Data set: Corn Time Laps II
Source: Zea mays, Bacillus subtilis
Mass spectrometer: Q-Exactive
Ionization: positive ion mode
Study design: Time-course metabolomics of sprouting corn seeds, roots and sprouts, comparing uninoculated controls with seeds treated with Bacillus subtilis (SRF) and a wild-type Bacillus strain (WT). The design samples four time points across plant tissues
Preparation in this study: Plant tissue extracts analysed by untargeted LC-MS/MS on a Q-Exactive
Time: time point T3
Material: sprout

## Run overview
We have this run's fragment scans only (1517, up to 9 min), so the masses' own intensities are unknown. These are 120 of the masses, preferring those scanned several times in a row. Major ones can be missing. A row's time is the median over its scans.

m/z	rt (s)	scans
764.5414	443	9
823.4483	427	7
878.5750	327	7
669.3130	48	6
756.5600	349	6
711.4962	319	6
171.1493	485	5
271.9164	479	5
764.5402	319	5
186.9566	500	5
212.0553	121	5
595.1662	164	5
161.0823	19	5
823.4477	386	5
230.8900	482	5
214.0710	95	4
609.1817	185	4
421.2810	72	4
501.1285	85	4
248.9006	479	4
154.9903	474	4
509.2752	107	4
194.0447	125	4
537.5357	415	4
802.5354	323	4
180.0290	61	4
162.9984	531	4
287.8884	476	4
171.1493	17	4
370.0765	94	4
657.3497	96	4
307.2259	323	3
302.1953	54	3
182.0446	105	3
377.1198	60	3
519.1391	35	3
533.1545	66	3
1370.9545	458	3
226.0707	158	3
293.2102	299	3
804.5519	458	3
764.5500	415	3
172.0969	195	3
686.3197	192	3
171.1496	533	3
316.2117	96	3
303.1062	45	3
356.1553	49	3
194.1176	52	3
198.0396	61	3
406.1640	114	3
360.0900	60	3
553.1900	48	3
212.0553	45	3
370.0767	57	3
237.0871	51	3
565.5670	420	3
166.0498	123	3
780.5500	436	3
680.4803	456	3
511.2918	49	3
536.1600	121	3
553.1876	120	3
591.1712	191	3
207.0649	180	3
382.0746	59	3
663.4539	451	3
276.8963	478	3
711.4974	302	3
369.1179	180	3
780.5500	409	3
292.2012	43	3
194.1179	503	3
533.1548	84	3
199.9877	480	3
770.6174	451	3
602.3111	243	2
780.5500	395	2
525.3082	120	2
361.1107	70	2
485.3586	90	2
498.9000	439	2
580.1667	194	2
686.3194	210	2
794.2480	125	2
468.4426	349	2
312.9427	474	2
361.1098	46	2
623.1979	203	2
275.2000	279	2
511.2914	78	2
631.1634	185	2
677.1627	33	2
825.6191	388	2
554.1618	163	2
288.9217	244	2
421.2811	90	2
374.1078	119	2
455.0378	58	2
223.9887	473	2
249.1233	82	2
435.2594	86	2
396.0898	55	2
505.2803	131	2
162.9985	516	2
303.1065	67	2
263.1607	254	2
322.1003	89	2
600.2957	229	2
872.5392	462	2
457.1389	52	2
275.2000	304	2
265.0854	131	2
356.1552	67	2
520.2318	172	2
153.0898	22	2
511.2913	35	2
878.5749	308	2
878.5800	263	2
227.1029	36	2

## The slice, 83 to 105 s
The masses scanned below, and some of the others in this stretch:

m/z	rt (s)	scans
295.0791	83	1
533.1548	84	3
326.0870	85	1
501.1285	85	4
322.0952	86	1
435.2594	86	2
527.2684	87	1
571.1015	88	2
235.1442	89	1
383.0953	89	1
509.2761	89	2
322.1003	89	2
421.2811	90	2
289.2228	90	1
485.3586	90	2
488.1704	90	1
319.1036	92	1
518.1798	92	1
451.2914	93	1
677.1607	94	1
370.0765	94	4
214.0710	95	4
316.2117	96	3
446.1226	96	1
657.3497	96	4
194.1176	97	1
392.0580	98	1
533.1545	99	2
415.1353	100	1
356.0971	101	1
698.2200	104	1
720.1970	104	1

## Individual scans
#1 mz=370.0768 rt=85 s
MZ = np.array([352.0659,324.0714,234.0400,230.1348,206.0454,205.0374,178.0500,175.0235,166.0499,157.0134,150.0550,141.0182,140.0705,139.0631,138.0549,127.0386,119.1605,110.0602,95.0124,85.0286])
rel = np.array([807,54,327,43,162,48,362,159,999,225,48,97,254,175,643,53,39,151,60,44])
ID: Fragment formulas: 352.0659 C15H14NO9+, 234.0400 C11H8NO5+, 178.0500 C9H8NO3+, 166.0499 C8H8NO3+, 140.0705 C7H10NO2+, 138.0549 C7H8NO2+. Likely formula C15H15NO10 ([M+H]+, ion C15H16NO10+). Confidence 0.84.

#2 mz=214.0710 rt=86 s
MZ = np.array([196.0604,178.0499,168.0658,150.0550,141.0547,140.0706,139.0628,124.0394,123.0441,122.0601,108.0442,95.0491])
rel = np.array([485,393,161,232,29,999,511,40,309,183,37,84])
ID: Likely formula C9H11NO5 ([M+H]+, ion C9H12NO5+). Confidence 1.00.

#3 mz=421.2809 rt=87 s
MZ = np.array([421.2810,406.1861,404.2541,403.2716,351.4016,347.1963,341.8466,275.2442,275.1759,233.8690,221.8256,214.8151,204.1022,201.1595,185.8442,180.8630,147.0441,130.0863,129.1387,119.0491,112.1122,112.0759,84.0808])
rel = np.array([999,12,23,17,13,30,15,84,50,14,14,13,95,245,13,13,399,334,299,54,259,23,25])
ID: Likely formula C22H36N4O4 ([M+H]+, ion C22H37N4O4+). Confidence 0.89.

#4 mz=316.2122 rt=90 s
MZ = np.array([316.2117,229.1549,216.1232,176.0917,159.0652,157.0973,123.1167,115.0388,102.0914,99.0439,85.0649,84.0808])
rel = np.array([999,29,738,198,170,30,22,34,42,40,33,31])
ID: [M+H]+ of C16H29NO5; best candidate, uncertain: COC(=O)CCC(=O)OCCN1C(C)(C)CC(O)CC1(C)C. Confidence 0.66.
Structure candidates for C16H29NO5 [M+H]+, most likely first:
COC(=O)CCC(=O)OCCN1C(C)(C)CC(O)CC1(C)C: 66%
C=C(CC(=O)OC)OOCCN1C(C)(C)CC(O)CC1(C)C: 6%
COC(=O)CCC(=O)OCCN1C(C)(C)CCC(O)C1(C)C: 3%
not listed: 25%

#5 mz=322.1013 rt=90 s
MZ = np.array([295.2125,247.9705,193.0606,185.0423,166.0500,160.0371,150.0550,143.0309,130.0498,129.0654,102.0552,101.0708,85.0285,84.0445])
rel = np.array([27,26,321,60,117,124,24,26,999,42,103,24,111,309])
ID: Best ion formula, uncertain: C14H16N3O6+. Confidence 0.73.

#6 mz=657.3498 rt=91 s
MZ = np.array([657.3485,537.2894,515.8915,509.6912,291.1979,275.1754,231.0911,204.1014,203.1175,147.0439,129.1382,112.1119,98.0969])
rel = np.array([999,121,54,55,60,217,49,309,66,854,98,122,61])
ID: Best ion formula, uncertain: C34H49N4O9+. Confidence 0.74.
Structure candidates for C34H48N4O9 [M+H]+, most likely first:
O=C1CC(c2ccc(O)cc2)NCCCNCCCCN(C(=O)C=Cc2ccc(OC3OC(CO)C(O)C(O)C3O)cc2)CCCN1 (in silico): 11%
O=C1CC(c2ccc(OC3OC(CO)C(O)C(O)C3O)cc2)NCCCNCCCCN(C(=O)C=Cc2ccc(O)cc2)CCCN1 (in silico): 3%
not listed: 86%

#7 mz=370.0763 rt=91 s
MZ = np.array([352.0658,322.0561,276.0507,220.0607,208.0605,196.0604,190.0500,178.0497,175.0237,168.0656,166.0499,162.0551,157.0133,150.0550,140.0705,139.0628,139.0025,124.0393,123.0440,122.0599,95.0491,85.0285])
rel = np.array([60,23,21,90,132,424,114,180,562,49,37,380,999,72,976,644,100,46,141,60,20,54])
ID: The ion is C15H16NO10+. A better scan would help confirm this. Confidence 0.95.

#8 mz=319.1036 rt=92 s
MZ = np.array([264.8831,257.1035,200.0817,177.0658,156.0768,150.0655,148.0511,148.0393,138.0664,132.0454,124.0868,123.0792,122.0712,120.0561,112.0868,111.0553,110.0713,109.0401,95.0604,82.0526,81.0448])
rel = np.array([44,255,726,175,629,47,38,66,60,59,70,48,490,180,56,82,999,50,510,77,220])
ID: Likely formula C14H14N4O5 ([M+H]+, ion C14H15N4O5+). Confidence 0.76.

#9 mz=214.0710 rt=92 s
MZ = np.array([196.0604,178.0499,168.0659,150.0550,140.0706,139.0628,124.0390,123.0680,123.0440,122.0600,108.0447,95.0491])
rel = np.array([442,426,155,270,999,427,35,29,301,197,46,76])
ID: Likely formula C9H11NO5 ([M+H]+, ion C9H12NO5+). Confidence 1.00.

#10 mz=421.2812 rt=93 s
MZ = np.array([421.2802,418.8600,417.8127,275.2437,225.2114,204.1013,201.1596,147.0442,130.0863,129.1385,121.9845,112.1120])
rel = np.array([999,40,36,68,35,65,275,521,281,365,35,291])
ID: Likely formula C22H36N4O4 ([M+H]+, ion C22H37N4O4+). Confidence 0.88.

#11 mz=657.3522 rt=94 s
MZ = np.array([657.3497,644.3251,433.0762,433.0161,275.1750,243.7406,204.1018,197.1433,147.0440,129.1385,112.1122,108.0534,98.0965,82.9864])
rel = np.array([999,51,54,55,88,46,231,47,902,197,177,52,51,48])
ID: Peaks explained: 204.1018 C12H14NO2+, 147.0440 C9H7O2+, 129.1385 C7H17N2+. Best ion formula, uncertain: C34H49N4O9+. Confidence 0.74.
Structure candidates for C34H48N4O9 [M+H]+, most likely first:
O=C1CC(c2ccc(O)cc2)NCCCNCCCCN(C(=O)C=Cc2ccc(OC3OC(CO)C(O)C(O)C3O)cc2)CCCN1 (in silico): 11%
O=C1CC(c2ccc(OC3OC(CO)C(O)C(O)C3O)cc2)NCCCNCCCCN(C(=O)C=Cc2ccc(O)cc2)CCCN1 (in silico): 3%
not listed: 86%

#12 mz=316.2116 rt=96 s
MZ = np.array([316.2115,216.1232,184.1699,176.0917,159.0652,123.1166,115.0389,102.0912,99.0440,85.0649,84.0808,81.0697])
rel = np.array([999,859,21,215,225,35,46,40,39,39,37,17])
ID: [M+H]+ of C16H29NO5; best candidate, uncertain: COC(=O)CCC(=O)OCCN1C(C)(C)CC(O)CC1(C)C. Confidence 0.66.
Structure candidates for C16H29NO5 [M+H]+, most likely first:
COC(=O)CCC(=O)OCCN1C(C)(C)CC(O)CC1(C)C: 66%
C=C(CC(=O)OC)OOCCN1C(C)(C)CC(O)CC1(C)C: 6%
COC(=O)CCC(=O)OCCN1C(C)(C)CCC(O)C1(C)C: 3%
not listed: 25%

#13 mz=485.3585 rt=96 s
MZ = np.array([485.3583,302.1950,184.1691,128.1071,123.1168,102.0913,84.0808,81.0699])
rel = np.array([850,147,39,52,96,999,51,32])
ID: Assigned product ions: 302.1950 C15H28NO5+, 102.0913 C5H12NO+. Likely CC1(C)CC(OC(=O)CCC(=O)OC2CC(C)(C)N(CCO)C(C)(C)C2)CC(C)(C)N1CCO (C26H48N2O6, [M+H]+). Confidence 0.72.
Structure candidates for C26H48N2O6 [M+H]+, most likely first:
CC1(C)CC(OC(=O)CCC(=O)OC2CC(C)(C)N(CCO)C(C)(C)C2)CC(C)(C)N1CCO: 72%
CCON1C(C)(C)CC(OC(=O)CCC(=O)OC2CC(C)(C)N(OCC)C(C)(C)C2)CC1(C)C: 4%
not listed: 24%

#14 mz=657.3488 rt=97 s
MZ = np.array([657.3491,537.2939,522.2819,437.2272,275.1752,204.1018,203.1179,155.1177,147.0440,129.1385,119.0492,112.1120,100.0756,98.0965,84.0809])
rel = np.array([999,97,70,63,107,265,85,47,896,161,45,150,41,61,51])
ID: Best ion formula, uncertain: C34H49N4O9+. Confidence 0.74.
Structure candidates for C34H48N4O9 [M+H]+, most likely first:
O=C1CC(c2ccc(O)cc2)NCCCNCCCCN(C(=O)C=Cc2ccc(OC3OC(CO)C(O)C(O)C3O)cc2)CCCN1 (in silico): 11%
O=C1CC(c2ccc(OC3OC(CO)C(O)C(O)C3O)cc2)NCCCNCCCCN(C(=O)C=Cc2ccc(O)cc2)CCCN1 (in silico): 3%
not listed: 86%

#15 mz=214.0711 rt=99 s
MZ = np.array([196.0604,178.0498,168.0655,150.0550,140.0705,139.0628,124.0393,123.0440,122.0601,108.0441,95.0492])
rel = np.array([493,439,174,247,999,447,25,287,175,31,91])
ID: Assigned product ions: 196.0604 C9H10NO4+, 178.0498 C9H8NO3+, 150.0550 C8H8NO2+, 140.0705 C7H10NO2+, 123.0440 C7H7O2+, 122.0601 C7H8NO+. Likely formula C9H11NO5 ([M+H]+, ion C9H12NO5+). Confidence 1.00.

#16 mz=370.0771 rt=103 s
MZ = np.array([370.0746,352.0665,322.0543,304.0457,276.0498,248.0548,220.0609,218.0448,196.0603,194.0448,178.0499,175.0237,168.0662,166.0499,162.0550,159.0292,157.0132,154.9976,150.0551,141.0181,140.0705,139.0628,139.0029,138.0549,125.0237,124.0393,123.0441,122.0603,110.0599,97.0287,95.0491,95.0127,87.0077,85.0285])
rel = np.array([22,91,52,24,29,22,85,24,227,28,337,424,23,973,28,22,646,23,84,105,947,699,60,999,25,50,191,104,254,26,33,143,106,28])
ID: The ion is C15H16NO10+. Confidence 0.99.

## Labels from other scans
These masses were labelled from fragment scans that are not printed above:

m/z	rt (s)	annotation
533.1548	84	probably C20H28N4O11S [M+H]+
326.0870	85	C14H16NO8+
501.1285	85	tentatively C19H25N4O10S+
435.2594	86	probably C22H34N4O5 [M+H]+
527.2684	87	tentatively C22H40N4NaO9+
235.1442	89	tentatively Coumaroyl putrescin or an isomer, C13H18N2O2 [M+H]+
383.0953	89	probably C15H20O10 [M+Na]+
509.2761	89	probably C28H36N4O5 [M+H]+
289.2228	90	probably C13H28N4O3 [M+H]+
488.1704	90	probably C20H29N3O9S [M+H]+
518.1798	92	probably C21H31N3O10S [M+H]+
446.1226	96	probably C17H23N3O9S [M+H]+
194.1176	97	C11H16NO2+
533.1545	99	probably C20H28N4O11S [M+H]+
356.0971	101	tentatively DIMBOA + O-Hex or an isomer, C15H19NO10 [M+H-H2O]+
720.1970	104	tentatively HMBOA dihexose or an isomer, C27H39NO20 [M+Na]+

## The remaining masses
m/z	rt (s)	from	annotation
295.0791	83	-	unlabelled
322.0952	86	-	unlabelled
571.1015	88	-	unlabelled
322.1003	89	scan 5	tentatively C14H16N3O6+
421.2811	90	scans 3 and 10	probably C22H36N4O4 [M+H]+
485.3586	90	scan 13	likely CC1(C)CC(OC(=O)CCC(=O)OC2CC(C)(C)N(CCO)C(C)(C)C2)CC(C)(C)N1CCO, C26H48N2O6 [M+H]+, usually a lab contaminant
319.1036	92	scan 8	probably C14H14N4O5 [M+H]+
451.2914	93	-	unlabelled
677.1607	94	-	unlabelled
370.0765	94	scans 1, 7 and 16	probably C15H15NO10 [M+H]+
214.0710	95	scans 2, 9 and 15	probably C9H11NO5 [M+H]+
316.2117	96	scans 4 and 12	tentatively COC(=O)CCC(=O)OCCN1C(C)(C)CC(O)CC1(C)C, C16H29NO5 [M+H]+, usually a lab contaminant
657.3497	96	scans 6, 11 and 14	tentatively C34H49N4O9+
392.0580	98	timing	probably [M+Na]+ of the molecule that gives 370.0765 (C15H15NO10)
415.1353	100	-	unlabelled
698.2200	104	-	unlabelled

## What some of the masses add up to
- At 94 s, 2 masses probably come from one molecule, C15H15NO10: 370.0765 [M+H]+ and 392.0580 [M+Na]+.